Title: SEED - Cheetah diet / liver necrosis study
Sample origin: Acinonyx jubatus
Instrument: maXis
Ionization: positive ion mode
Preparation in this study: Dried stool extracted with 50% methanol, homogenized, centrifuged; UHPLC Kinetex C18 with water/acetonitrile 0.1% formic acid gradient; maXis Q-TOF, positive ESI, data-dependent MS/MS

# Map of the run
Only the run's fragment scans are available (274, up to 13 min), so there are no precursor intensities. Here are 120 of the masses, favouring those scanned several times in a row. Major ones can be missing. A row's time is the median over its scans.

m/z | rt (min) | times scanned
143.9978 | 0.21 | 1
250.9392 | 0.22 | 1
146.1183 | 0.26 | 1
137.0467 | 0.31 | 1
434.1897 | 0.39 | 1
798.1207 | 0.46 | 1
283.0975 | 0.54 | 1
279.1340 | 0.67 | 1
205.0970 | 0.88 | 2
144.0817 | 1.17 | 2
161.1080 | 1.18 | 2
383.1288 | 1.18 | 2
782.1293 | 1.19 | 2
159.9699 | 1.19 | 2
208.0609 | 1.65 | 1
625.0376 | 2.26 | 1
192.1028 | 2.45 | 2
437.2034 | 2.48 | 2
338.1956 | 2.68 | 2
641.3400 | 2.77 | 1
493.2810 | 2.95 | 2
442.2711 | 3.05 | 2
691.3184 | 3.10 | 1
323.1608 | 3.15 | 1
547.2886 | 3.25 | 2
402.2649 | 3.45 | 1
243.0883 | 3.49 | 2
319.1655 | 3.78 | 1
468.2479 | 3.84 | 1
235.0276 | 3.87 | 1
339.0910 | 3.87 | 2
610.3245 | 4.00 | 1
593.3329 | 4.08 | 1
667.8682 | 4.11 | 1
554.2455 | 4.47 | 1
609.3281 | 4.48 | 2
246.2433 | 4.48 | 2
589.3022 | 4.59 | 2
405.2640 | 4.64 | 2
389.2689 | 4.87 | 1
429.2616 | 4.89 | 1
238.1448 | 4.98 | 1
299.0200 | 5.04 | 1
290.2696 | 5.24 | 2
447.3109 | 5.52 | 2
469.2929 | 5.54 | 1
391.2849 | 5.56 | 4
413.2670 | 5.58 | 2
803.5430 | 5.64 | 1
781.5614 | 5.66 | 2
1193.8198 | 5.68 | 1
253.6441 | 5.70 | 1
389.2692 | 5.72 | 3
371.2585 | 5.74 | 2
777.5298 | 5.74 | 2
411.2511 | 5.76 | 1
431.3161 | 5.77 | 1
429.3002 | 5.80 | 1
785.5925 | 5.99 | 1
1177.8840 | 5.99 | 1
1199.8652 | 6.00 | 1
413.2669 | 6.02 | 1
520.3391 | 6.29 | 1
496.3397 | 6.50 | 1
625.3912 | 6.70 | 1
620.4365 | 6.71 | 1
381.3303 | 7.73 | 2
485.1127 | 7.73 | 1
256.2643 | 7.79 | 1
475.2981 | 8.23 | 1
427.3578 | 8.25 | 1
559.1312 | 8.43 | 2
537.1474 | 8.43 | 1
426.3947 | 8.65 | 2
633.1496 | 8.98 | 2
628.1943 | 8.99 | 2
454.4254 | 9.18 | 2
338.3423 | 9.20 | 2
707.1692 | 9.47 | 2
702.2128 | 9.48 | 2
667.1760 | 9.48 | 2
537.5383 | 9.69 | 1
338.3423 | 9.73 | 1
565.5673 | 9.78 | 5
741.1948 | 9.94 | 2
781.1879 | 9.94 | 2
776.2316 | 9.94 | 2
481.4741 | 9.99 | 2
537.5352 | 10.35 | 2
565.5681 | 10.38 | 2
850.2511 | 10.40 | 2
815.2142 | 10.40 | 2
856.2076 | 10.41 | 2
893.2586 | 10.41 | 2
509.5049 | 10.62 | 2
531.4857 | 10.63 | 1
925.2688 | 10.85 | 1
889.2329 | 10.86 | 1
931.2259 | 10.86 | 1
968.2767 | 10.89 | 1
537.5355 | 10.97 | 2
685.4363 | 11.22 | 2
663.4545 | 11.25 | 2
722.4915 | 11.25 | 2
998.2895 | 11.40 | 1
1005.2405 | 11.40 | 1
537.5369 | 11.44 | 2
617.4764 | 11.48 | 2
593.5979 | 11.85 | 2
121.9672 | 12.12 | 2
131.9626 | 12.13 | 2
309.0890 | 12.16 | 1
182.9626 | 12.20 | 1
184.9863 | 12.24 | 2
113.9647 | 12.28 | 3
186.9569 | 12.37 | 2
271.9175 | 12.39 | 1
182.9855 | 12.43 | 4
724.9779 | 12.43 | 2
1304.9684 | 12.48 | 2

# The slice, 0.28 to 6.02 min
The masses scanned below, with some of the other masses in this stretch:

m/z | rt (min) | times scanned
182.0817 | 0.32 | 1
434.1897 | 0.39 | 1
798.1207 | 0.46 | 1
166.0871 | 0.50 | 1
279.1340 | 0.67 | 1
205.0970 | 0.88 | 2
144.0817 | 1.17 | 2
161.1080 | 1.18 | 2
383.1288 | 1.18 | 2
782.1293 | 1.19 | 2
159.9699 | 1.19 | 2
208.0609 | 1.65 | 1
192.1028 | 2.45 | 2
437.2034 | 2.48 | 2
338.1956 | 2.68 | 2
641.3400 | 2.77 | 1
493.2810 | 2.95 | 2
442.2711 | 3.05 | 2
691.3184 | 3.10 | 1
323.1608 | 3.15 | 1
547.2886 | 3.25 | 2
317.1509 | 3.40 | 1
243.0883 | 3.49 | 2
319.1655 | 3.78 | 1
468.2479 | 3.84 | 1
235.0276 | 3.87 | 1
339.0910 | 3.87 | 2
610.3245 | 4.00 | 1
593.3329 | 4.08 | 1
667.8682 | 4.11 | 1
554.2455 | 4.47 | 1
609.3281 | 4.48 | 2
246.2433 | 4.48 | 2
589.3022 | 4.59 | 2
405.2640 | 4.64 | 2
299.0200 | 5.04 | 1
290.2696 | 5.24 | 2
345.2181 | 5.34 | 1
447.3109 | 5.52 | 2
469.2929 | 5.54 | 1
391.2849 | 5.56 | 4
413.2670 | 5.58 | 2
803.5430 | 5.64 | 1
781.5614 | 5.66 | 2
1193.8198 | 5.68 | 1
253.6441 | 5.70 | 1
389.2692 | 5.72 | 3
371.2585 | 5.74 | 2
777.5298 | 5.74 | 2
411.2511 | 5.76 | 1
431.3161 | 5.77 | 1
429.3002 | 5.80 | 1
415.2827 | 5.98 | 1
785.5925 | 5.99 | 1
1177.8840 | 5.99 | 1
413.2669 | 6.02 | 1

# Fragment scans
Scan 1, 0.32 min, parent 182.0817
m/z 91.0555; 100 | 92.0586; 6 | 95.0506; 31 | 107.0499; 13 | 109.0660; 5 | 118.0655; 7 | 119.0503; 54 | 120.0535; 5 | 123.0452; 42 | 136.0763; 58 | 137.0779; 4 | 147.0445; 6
Tyrosine, C9H11NO3, [M+H]+, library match (level 2). SMILES NC(Cc1ccc(O)cc1)C(=O)O. (Organic acids and derivatives > Carboxylic acids and derivatives).
Peak formulas, by exact mass: m/z 91.0555 C7H7+ benzyl/tropylium | m/z 95.0506 C6H7O+ from *c1ccc(O)cc1 | m/z 107.0499 C7H7O+ hydroxybenzyl | m/z 109.0660 C7H9O+ from *Cc1ccc(O)cc1 | m/z 118.0655 C8H8N+ loss of CH2O2 + H2O | m/z 119.0503 C8H7O+ loss of CH5NO2 | m/z 123.0452 C7H7O2+ loss of C2H5NO | m/z 136.0763 C8H10NO+ tyrosine immonium | m/z 147.0445 C9H7O2+ loss of H2O + NH3

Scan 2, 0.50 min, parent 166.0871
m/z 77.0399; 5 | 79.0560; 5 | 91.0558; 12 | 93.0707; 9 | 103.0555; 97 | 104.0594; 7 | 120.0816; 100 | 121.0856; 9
C9H11NO2, seen as [M+H]+. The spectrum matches Phenylalanine, NC(Cc1ccccc1)C(=O)O (MSI level 2).
Peak formulas, by exact mass: m/z 93.0707 C7H9+ from *Cc1ccccc1 | m/z 103.0555 C8H7+ loss of CH5NO2 | m/z 120.0816 C8H10N+ phenylalanine immonium

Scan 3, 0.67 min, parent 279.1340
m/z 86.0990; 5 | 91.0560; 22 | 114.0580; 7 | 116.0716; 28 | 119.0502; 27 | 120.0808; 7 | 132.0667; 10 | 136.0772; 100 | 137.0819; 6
Tentative: tyrosyl-proline (C14H18N2O4, [M+H]+), NC(Cc1ccc(O)cc1)C(=O)N1CCCC1C(=O)O, or a close isomer. Belongs to Organic acids and derivatives / Carboxylic acids and derivatives.
Peak formulas, by exact mass: m/z 116.0716 C5H10NO2+ loss of C9H9NO2 | m/z 119.0502 C8H7O+ loss of C6H12N2O3 | m/z 136.0772 C8H10NO+ loss of C6H9NO3

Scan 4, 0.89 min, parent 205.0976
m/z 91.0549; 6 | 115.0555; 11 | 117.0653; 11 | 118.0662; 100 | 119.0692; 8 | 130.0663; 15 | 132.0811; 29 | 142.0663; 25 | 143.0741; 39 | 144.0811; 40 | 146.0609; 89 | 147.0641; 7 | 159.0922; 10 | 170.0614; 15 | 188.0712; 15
Level 2: Tryptophan | C11H12N2O2 | [M+H]+ | NC(Cc1c[nH]c2ccccc12)C(=O)O. Belongs to Organoheterocyclic compounds / Indoles and derivatives.
Peak formulas, by exact mass: m/z 91.0549 C7H7+ loss of C4H6N2O2 | m/z 115.0555 C9H7+ loss of C2H6N2O2 | m/z 118.0662 C8H8N+ from *c1c[nH]c2ccccc12 | m/z 130.0663 C9H8N+ indolylmethyl (quinolinium) | m/z 132.0811 C9H10N+ from *Cc1c[nH]c2ccccc12 | m/z 142.0663 C10H8N+ loss of CH5NO2 | m/z 143.0741 C10H9N+• | m/z 144.0811 C10H10N+ loss of CH3NO2 | m/z 146.0609 C9H8NO+ loss of C2H5NO | m/z 159.0922 C10H11N2+ tryptophan immonium | m/z 170.0614 C11H8NO+ loss of H2O + NH3 | m/z 188.0712 C11H10NO2+ loss of NH3

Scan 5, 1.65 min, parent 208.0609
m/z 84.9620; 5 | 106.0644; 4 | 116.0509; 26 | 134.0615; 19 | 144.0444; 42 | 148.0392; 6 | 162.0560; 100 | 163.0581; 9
Likely formula C10H9NO4 ([M+H]+, ion C10H10NO4+). (p = 1.00). Class: Indoles and derivatives.
Peak formulas, by exact mass: m/z 116.0509 C8H6N+ loss of C2H4O4 | m/z 134.0615 C8H8NO+ loss of C2H2O3 | m/z 144.0444 C9H6NO+ loss of CH2O2 + H2O | m/z 148.0392 C8H6NO2+ loss of C2H4O2 | m/z 162.0560 C9H8NO2+ loss of CH2O2
Chance of each structure for C10H9NO4 [M+H]+: 2-(7-hydroxy-2-oxo-1,3-dihydroindol-3-yl)acetic acid, O=C(O)CC1C(=O)Nc2c(O)cccc21 0.14 | 2-(6-hydroxy-2-oxo-1,3-dihydroindol-3-yl)acetic acid, O=C(O)CC1C(=O)Nc2cc(O)ccc21 0.05 | 2-(5-hydroxy-2-oxo-1,3-dihydroindol-3-yl)acetic acid, O=C(O)CC1C(=O)Nc2ccc(O)cc21 (in silico) 0.03 | not listed 0.78

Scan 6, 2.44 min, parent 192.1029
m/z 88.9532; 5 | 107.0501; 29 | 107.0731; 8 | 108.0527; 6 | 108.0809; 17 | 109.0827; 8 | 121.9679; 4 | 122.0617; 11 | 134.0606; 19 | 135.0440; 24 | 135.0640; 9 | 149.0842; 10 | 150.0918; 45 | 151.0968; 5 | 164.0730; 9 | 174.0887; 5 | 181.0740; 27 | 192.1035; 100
The ion is C11H14NO2+. (p = 1.00). Class: Pyridines and derivatives.
Peak formulas, by exact mass: m/z 107.0501 C7H7O+ loss of C4H7NO | m/z 107.0731 C7H9N+• | m/z 108.0809 C7H10N+ loss of C4H4O2 | m/z 134.0606 C8H8NO+ loss of C3H6O | m/z 135.0440 C8H7O2+ loss of C3H7N | m/z 149.0842 C9H11NO+• | m/z 150.0918 C9H12NO+ loss of C2H2O | m/z 192.1035 precursor

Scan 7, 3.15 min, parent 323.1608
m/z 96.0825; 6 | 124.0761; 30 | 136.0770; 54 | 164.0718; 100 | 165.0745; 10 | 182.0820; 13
Tentative composition C16H23N2O5+. (p = 0.51).
Peak formulas, by exact mass: m/z 124.0761 C7H10NO+ loss of C9H13NO4 | m/z 136.0770 C8H10NO+ loss of C8H13NO4 | m/z 164.0718 C9H10NO2+ loss of C7H13NO3 | m/z 182.0820 C9H12NO3+ loss of C7H11NO2

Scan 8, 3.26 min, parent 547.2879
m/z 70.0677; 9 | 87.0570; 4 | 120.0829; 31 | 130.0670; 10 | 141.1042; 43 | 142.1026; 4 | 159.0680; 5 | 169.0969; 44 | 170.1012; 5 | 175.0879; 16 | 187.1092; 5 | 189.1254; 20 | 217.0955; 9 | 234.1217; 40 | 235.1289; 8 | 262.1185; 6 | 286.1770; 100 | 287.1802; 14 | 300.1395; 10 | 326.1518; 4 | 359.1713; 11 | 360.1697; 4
Likely formula C26H38N6O7 ([M+H]+, ion C26H39N6O7+). (p = 0.99).
Peak formulas, by exact mass: m/z 159.0680 C8H7N4+ | m/z 169.0969 C6H11N5O+• | m/z 175.0879 C10H11N2O+ | m/z 187.1092 C8H15N2O3+ | m/z 189.1254 C8H17N2O3+ | m/z 234.1217 C7H16N5O4+ | m/z 286.1770 C13H24N3O4+ | m/z 300.1395 C21H18NO+ | m/z 326.1518 C18H20N3O3+ | m/z 360.1697 C17H22N5O4+ loss of C9H17NO3
Chance of each structure for C26H38N6O7 [M+H]+: CC(NC(=O)C1CCCN1C(=O)C(Cc1ccccc1)NC(=O)C(N)CC(N)=O)C(=O)NC(C(=O)O)C(C)C (in silico) 0.23 | not listed 0.77

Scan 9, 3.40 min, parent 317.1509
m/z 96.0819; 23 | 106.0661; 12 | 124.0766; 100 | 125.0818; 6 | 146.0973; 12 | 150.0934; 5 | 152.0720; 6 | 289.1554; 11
Likely formula C17H20N2O4 ([M+H]+, ion C17H21N2O4+). (p = 0.93). Class: Carboxylic acids and derivatives.
Peak formulas, by exact mass: m/z 96.0819 C6H10N+ | m/z 106.0661 C7H8N+ | m/z 124.0766 C7H10NO+ loss of C10H11NO3 | m/z 146.0973 C10H12N+ loss of C7H9NO4 | m/z 152.0720 C8H10NO2+ loss of C9H11NO2 | m/z 289.1554 C16H21N2O3+ loss of CO

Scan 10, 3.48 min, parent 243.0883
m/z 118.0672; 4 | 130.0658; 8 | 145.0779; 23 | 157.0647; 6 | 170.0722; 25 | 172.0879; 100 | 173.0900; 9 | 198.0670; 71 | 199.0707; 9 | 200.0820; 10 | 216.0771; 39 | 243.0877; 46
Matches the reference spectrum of lumichrome. Formula C12H10N4O2, ion [M+H]+, structure Cc1cc2nc3[nH]c(=O)[nH]c(=O)c3nc2cc1C. Isomers are not excluded. (Pteridines and derivatives).
Peak formulas, by exact mass: m/z 130.0658 C9H8N+ loss of C3H3N3O2 | m/z 170.0722 C10H8N3+ loss of C2H3NO2 | m/z 172.0879 C10H10N3+ loss of C2HNO2 | m/z 198.0670 C11H8N3O+ loss of CH3NO | m/z 200.0820 C11H10N3O+ loss of HNCO | m/z 216.0771 C11H10N3O2+ loss of HCN | m/z 243.0877 precursor

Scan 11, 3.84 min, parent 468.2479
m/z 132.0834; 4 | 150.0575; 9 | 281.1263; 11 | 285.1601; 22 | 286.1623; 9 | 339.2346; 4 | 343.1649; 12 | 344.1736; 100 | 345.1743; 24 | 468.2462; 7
The ion is C26H34N3O5+. Possibly formed in the source. (p = 0.91).
Peak formulas, by exact mass: m/z 281.1263 C14H19NO5+• | m/z 285.1601 C17H21N2O2+ loss of C9H13NO3 | m/z 339.2346 C23H31O2+ loss of C3H3N3O3 | m/z 344.1736 C19H24N2O4+• | m/z 468.2462 precursor

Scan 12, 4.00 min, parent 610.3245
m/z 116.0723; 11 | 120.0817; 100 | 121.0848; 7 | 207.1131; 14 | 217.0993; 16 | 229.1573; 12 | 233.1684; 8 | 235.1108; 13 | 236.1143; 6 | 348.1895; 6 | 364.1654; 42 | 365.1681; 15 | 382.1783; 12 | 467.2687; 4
Likely formula C32H43N5O7 ([M+H]+, ion C32H44N5O7+). (p = 1.00). Class: Polypeptides.
Peak formulas, by exact mass: m/z 120.0817 C8H10N+ | m/z 207.1131 C11H15N2O2+ | m/z 217.0993 C12H13N2O2+ | m/z 229.1573 C14H19N3+• | m/z 235.1108 C15H13N3+• | m/z 348.1895 C13H26N5O6+ | m/z 382.1783 C21H24N3O4+ | m/z 467.2687 C26H35N4O4+ loss of C6H9NO3
Chance of each structure for C32H43N5O7 [M+H]+: CC(C)CC(NC(=O)C(Cc1ccccc1)NC(=O)C(CO)NC(=O)C(N)Cc1ccccc1)C(=O)N1CCCC1C(=O)O (in silico) 0.14 | CCC(C)C(NC(=O)C(Cc1ccccc1)NC(=O)C(CO)NC(=O)C(N)Cc1ccccc1)C(=O)N1CCCC1C(=O)O (in silico) 0.10 | not listed 0.76

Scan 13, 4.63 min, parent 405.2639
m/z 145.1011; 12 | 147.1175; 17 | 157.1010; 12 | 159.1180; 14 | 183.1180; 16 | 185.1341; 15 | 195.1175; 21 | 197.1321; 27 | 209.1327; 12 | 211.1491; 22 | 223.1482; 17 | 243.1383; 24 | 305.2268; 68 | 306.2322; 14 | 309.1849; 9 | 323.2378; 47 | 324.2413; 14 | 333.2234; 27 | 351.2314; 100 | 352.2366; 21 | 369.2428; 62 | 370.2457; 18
Level 2: 3a-7,12-diketo-cholanic-acid | C24H36O5 | [M+H]+ | CC(CCC(=O)O)C1CCC2C3C(=O)CC4CC(O)CCC4(C)C3CC(=O)C12C. Belongs to Lipids and lipid-like molecules > Steroids and steroid derivatives.
Peak formulas, by exact mass: m/z 145.1011 C11H13+ | m/z 147.1175 C11H15+ | m/z 157.1010 C12H13+ | m/z 159.1180 C12H15+ | m/z 183.1180 C14H15+ | m/z 185.1341 C14H17+ | m/z 195.1175 C15H15+ | m/z 209.1327 C16H17+ | m/z 211.1491 C16H19+ loss of C8H18O5 | m/z 243.1383 C16H19O2+ loss of C8H18O3 | m/z 305.2268 C23H29+ | m/z 309.1849 C21H25O2+ | m/z 323.2378 C23H31O+ | m/z 333.2234 C24H29O+ | m/z 369.2428 C24H33O3+ loss of 2 H2O

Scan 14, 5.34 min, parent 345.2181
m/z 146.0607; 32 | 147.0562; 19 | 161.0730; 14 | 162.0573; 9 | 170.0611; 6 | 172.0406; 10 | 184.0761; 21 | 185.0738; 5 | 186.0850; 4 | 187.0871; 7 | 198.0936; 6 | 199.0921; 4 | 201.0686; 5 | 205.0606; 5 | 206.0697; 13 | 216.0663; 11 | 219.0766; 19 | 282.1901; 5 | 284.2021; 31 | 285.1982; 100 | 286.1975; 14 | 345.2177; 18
Likely formula C20H28N2O3 ([M+H]+, ion C20H29N2O3+). (p = 0.85).
Peak formulas, by exact mass: m/z 146.0607 C9H8NO+ loss of C11H21NO2 | m/z 147.0562 C8H7N2O+ loss of C12H22O2 | m/z 170.0611 C11H8NO+ loss of C9H21NO2 | m/z 172.0406 C10H6NO2+ loss of C10H23NO | m/z 184.0761 C12H10NO+ loss of C8H19NO2 | m/z 187.0871 C11H11N2O+ loss of C9H18O2 | m/z 206.0697 C10H10N2O3+• | m/z 216.0663 C12H10NO3+ loss of C8H19N | m/z 219.0766 C11H11N2O3+ loss of C9H18 | m/z 284.2021 C19H26NO+ loss of CH3NO2 | m/z 285.1982 C18H25N2O+ loss of C2H4O2 | m/z 345.2177 precursor

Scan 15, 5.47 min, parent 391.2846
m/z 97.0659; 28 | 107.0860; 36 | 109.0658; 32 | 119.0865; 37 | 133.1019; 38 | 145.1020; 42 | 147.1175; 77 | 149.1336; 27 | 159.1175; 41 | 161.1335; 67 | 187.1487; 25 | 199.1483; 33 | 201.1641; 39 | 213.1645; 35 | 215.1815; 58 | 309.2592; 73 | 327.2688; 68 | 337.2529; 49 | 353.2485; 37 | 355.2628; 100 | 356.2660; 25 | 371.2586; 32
12-Ketolithocholic acid, C24H38O4, [M+H]+, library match (level 2). SMILES CC(CCC(=O)O)C1CCC2C3CCC4CC(O)CCC4(C)C3CC(=O)C12C.
Peak formulas, by exact mass: m/z 107.0860 C8H11+ | m/z 119.0865 C9H11+ | m/z 133.1019 C10H13+ | m/z 145.1020 C11H13+ | m/z 147.1175 C11H15+ | m/z 149.1336 C11H17+ | m/z 159.1175 C12H15+ | m/z 161.1335 C12H17+ | m/z 187.1487 C14H19+ | m/z 199.1483 C15H19+ loss of C9H20O4 | m/z 201.1641 C15H21+ loss of C9H18O4 | m/z 213.1645 C16H21+ loss of C8H18O4 | m/z 215.1815 C16H23+ loss of C8H16O4 | m/z 309.2592 C23H33+ | m/z 327.2688 C23H35O+ loss of CH2O2 + H2O | m/z 337.2529 C24H33O+ loss of 3 H2O

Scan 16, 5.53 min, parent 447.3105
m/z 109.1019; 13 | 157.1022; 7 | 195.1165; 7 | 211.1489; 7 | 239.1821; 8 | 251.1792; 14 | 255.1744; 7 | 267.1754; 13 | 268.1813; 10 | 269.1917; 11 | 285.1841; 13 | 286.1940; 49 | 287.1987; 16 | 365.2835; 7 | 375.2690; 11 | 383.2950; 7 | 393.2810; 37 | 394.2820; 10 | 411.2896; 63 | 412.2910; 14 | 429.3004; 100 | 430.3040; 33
The ion is C27H43O5+. (p = 0.99). Class: Steroids and steroid derivatives.
Peak formulas, by exact mass: m/z 109.1019 C8H13+ | m/z 157.1022 C12H13+ | m/z 211.1489 C16H19+ | m/z 255.1744 C18H23O+ loss of C9H20O4 | m/z 269.1917 C19H25O+ loss of C8H18O4 | m/z 286.1940 C19H26O2+• | m/z 375.2690 C27H35O+ | m/z 383.2950 C26H39O2+ loss of CH2O2 + H2O | m/z 393.2810 C27H37O2+ loss of 3 H2O | m/z 411.2896 C27H39O3+ loss of 2 H2O | m/z 429.3004 C27H41O4+ loss of H2O

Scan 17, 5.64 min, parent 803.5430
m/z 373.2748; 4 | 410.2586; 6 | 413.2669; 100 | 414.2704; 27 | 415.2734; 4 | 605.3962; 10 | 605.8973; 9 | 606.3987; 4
The ion is C48H76NaO8+. (p = 1.00). Class: Steroids and steroid derivatives.
Peak formulas, by exact mass: m/z 413.2669 C24H38NaO4+

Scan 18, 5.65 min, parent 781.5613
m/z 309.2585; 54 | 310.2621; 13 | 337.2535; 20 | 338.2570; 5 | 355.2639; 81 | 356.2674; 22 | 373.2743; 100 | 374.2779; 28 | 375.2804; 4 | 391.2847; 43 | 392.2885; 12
The ion is C48H77O8+. (p = 1.00).
Peak formulas, by exact mass: m/z 309.2585 C23H33+ | m/z 337.2535 C24H33O+ | m/z 355.2639 C24H35O2+ | m/z 373.2743 C24H37O3+ | m/z 391.2847 C24H39O4+

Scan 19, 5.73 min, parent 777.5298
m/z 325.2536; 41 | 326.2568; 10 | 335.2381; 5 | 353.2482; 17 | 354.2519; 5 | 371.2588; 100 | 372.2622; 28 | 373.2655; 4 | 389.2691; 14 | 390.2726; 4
The ion is C48H73O8+. (p = 1.00).
Peak formulas, by exact mass: m/z 325.2536 C23H33O+ | m/z 335.2381 C24H31O+ | m/z 353.2482 C24H33O2+ | m/z 371.2588 C24H35O3+ | m/z 389.2691 C24H37O4+

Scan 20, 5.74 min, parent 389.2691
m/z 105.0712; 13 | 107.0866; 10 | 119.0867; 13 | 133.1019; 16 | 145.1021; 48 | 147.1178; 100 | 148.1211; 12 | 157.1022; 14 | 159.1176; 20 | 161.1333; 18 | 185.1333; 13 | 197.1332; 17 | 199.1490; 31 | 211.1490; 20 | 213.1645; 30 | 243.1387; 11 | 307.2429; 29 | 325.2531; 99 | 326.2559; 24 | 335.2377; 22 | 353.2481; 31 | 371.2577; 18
The ion is C24H37O4+. (p = 1.00). Class: Steroids and steroid derivatives.
Peak formulas, by exact mass: m/z 105.0712 C8H9+ | m/z 107.0866 C8H11+ | m/z 119.0867 C9H11+ | m/z 133.1019 C10H13+ | m/z 145.1021 C11H13+ | m/z 147.1178 C11H15+ | m/z 157.1022 C12H13+ | m/z 159.1176 C12H15+ | m/z 161.1333 C12H17+ | m/z 185.1333 C14H17+ | m/z 197.1332 C15H17+ loss of C9H20O4 | m/z 199.1490 C15H19+ loss of C9H18O4 | m/z 211.1490 C16H19+ loss of C8H18O4 | m/z 213.1645 C16H21+ loss of C8H16O4 | m/z 243.1387 C16H19O2+ loss of C8H18O2 | m/z 307.2429 C23H31+ | m/z 325.2531 C23H33O+ loss of CH2O2 + H2O | m/z 335.2377 C24H31O+ loss of 3 H2O | m/z 353.2481 C24H33O2+ loss of 2 H2O

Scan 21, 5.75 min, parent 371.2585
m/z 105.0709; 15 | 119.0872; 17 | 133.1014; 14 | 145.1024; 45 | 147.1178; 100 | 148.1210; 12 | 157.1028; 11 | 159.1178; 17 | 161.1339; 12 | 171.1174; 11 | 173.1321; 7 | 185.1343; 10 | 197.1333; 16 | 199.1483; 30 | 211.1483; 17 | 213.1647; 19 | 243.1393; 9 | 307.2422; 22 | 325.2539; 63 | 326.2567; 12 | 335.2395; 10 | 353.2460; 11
The ion is C24H35O3+. (p = 1.00). Class: Steroids and steroid derivatives.
Peak formulas, by exact mass: m/z 105.0709 C8H9+ | m/z 133.1014 C10H13+ | m/z 145.1024 C11H13+ | m/z 147.1178 C11H15+ | m/z 157.1028 C12H13+ | m/z 159.1178 C12H15+ | m/z 161.1339 C12H17+ | m/z 171.1174 C13H15+ | m/z 185.1343 C14H17+ loss of C10H18O3 | m/z 197.1333 C15H17+ loss of C9H18O3 | m/z 199.1483 C15H19+ loss of C9H16O3 | m/z 211.1483 C16H19+ loss of C8H16O3 | m/z 213.1647 C16H21+ loss of C8H14O3 | m/z 243.1393 C16H19O2+ loss of C8H16O | m/z 307.2422 C23H31+ loss of CH2O2 + H2O | m/z 325.2539 C23H33O+ loss of CH2O2 | m/z 335.2395 C24H31O+ loss of 2 H2O

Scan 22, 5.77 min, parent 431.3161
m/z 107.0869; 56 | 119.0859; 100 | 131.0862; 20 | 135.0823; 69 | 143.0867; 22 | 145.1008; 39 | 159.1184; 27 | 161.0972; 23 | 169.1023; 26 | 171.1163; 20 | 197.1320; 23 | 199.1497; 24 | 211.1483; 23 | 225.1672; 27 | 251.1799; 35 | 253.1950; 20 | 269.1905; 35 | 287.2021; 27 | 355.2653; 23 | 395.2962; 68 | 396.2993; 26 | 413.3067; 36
The ion is C27H43O4+. (p = 1.00).
Peak formulas, by exact mass: m/z 107.0869 C8H11+ | m/z 119.0859 C9H11+ | m/z 131.0862 C10H11+ | m/z 143.0867 C11H11+ | m/z 159.1184 C12H15+ | m/z 161.0972 C11H13O+ | m/z 169.1023 C13H13+ | m/z 199.1497 C15H19+ | m/z 211.1483 C16H19+ | m/z 269.1905 C19H25O+ loss of C8H18O3 | m/z 287.2021 C19H27O2+ loss of C8H16O2 | m/z 355.2653 C24H35O2+ loss of C3H8O2 | m/z 395.2962 C27H39O2+ loss of 2 H2O | m/z 413.3067 C27H41O3+ loss of H2O

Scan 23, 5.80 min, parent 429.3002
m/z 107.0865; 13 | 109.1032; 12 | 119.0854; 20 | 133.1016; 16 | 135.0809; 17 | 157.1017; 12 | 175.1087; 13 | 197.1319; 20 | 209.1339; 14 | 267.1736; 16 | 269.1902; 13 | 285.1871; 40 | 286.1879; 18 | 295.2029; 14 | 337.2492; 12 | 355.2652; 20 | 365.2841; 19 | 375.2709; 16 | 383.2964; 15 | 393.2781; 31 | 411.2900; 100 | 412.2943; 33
The ion is C27H41O4+. (p = 1.00).
Peak formulas, by exact mass: m/z 107.0865 C8H11+ | m/z 119.0854 C9H11+ | m/z 133.1016 C10H13+ | m/z 135.0809 C9H11O+ | m/z 157.1017 C12H13+ | m/z 209.1339 C16H17+ | m/z 269.1902 C19H25O+ loss of C8H16O3 | m/z 285.1871 C19H25O2+ loss of C8H16O2 | m/z 355.2652 C24H35O2+ loss of C3H6O2 | m/z 365.2841 C26H37O+ loss of CH2O2 + H2O | m/z 375.2709 C27H35O+ loss of 3 H2O | m/z 383.2964 C26H39O2+ loss of CH2O2 | m/z 411.2900 C27H39O3+ loss of H2O

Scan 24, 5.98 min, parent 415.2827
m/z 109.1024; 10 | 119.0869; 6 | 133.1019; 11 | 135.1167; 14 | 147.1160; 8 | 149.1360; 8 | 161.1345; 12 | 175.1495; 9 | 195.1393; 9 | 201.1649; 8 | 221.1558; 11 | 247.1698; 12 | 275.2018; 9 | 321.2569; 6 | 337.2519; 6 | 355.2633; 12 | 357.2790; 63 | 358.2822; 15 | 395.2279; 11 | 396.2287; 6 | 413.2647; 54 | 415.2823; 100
Deoxycholic acid, CC(CCC(=O)O)C1CCC2C3CCC4CC(O)CCC4(C)C3CC(O)C12C or a close isomer (C24H40O4, [M+Na]+). (p = 0.94).
Peak formulas, by exact mass: m/z 109.1024 C8H13+ | m/z 119.0869 C9H11+ | m/z 133.1019 C10H13+ | m/z 135.1167 C10H15+ | m/z 175.1495 C13H19+ | m/z 195.1393 C12H19O2+ | m/z 201.1649 C15H21+ | m/z 221.1558 C14H21O2+ loss of C10H19NaO2 | m/z 247.1698 C16H23O2+ loss of C8H17NaO2 | m/z 275.2018 C18H27O2+ loss of C6H13NaO2 | m/z 337.2519 C22H34NaO+ loss of C2H6O3 | m/z 355.2633 C22H36NaO2+ loss of C2H4O2 | m/z 415.2823 precursor
Chance of each structure for C24H40O4 [M+Na]+: Deoxycholic acid, CC(CCC(=O)O)C1CCC2C3CCC4CC(O)CCC4(C)C3CC(O)C12C 0.45 | CC(CCC(=O)O)C1CCC2C3CCC4CC(O)CCC4(C)C3C(O)CC12C 0.06 | ChenoDeoxyCholic acid, CC(CCC(=O)O)C1CCC2C3C(O)CC4CC(O)CCC4(C)C3CCC12C 0.05 | CC(CCC(=O)O)C1CC(O)C2C3CCC4CC(O)CCC4(C)C3CCC12C 0.03 | Avideoxycholic acid, CC(CCC(=O)O)C1C(O)CC2C3CCC4CC(O)CCC4(C)C3CCC21C 0.03 | not listed 0.38

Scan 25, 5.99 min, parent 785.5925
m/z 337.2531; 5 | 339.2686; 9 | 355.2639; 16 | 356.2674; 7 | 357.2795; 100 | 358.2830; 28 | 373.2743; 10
Appears at about the same time as scan 24, and together they fit one molecule, C24H40O4, as [M+Na]+ there and [2M+H]+ here. That would make the ion C48H81O8+.
Peak formulas, by exact mass: m/z 337.2531 C24H33O+ | m/z 339.2686 C24H35O+ | m/z 355.2639 C24H35O2+ | m/z 357.2795 C24H37O2+ | m/z 373.2743 C24H37O3+

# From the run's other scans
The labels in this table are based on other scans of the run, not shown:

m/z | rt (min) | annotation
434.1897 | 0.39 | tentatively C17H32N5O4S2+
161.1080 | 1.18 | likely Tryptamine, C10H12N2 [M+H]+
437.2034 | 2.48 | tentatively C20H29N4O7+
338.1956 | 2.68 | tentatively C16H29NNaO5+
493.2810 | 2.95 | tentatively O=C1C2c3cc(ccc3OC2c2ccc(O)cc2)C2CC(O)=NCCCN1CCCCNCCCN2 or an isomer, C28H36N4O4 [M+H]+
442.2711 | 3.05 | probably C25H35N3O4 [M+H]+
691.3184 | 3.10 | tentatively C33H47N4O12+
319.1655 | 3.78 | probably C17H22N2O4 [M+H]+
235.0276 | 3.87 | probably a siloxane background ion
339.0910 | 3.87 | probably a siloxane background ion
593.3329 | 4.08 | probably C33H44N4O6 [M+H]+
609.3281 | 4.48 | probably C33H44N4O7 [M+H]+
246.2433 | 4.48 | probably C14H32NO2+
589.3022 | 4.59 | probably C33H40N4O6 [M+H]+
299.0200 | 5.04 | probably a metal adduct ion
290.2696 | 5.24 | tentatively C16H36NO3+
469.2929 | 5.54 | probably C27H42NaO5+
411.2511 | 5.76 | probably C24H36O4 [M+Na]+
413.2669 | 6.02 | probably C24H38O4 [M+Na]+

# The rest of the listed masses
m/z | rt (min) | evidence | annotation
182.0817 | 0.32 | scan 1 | putatively Tyrosine, C9H11NO3 [M+H]+
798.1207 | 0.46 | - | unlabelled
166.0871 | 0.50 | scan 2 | putatively Phenylalanine, C9H11NO2 [M+H]+
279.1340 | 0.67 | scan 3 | tentatively tyrosyl-proline or an isomer, C14H18N2O4 [M+H]+
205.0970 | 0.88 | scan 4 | putatively Tryptophan, C11H12N2O2 [M+H]+
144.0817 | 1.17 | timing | probably [M+H-NH3]+ of the molecule that gives 161.1080 (likely Tryptamine)
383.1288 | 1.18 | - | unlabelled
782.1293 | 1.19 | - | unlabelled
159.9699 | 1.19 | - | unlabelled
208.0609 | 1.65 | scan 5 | probably C10H9NO4 [M+H]+
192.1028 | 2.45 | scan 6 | C11H14NO2+
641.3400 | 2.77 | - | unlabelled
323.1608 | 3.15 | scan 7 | tentatively C16H23N2O5+
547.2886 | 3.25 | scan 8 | probably C26H38N6O7 [M+H]+
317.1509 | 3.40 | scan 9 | probably C17H20N2O4 [M+H]+
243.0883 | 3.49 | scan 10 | putatively lumichrome, C12H10N4O2 [M+H]+
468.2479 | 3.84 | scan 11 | probably C26H34N3O5+
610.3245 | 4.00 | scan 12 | probably C32H43N5O7 [M+H]+
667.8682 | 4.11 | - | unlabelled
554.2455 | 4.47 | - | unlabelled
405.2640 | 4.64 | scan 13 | putatively 3a-7,12-diketo-cholanic-acid, C24H36O5 [M+H]+
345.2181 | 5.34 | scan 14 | probably C20H28N2O3 [M+H]+
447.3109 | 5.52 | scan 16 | C27H43O5+
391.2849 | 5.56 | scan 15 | putatively 12-Ketolithocholic acid, C24H38O4 [M+H]+
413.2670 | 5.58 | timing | probably [M+Na]+ of the molecule that gives 391.2849 (putatively 12-Ketolithocholic acid)
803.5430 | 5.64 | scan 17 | C48H76NaO8+
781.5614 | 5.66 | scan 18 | C48H77O8+
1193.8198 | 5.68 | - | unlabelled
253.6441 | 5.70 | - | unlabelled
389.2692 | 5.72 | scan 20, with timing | probably [M+H]+ of the molecule that gives 411.2511 (C24H36O4)
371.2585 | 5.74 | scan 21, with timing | probably [M+H-H2O]+ of the molecule that gives 411.2511 (C24H36O4)
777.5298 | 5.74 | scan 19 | C48H73O8+
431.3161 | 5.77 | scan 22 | C27H43O4+
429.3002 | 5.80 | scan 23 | C27H41O4+
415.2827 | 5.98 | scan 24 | Deoxycholic acid or an isomer, C24H40O4 [M+Na]+
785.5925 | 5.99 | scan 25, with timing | probably [2M+H]+ of the molecule that gives 415.2827 (Deoxycholic acid or an isomer)
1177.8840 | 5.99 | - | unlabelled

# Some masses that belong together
- At 1.18 min, 2 masses probably come from one molecule, likely Tryptamine (C10H12N2): 161.1080 [M+H]+ and 144.0817 [M+H-NH3]+.
- At 5.56 min, 2 masses probably come from one molecule, putatively 12-Ketolithocholic acid (C24H38O4): 391.2849 [M+H]+ and 413.2670 [M+Na]+.
- At 5.76 min, 3 masses probably come from one molecule, C24H36O4: 411.2511 [M+Na]+, 389.2692 [M+H]+ and 371.2585 [M+H-H2O]+.
- At 5.98 min, 2 masses probably come from one molecule, Deoxycholic acid or an isomer (C24H40O4): 415.2827 [M+Na]+ and 785.5925 [2M+H]+.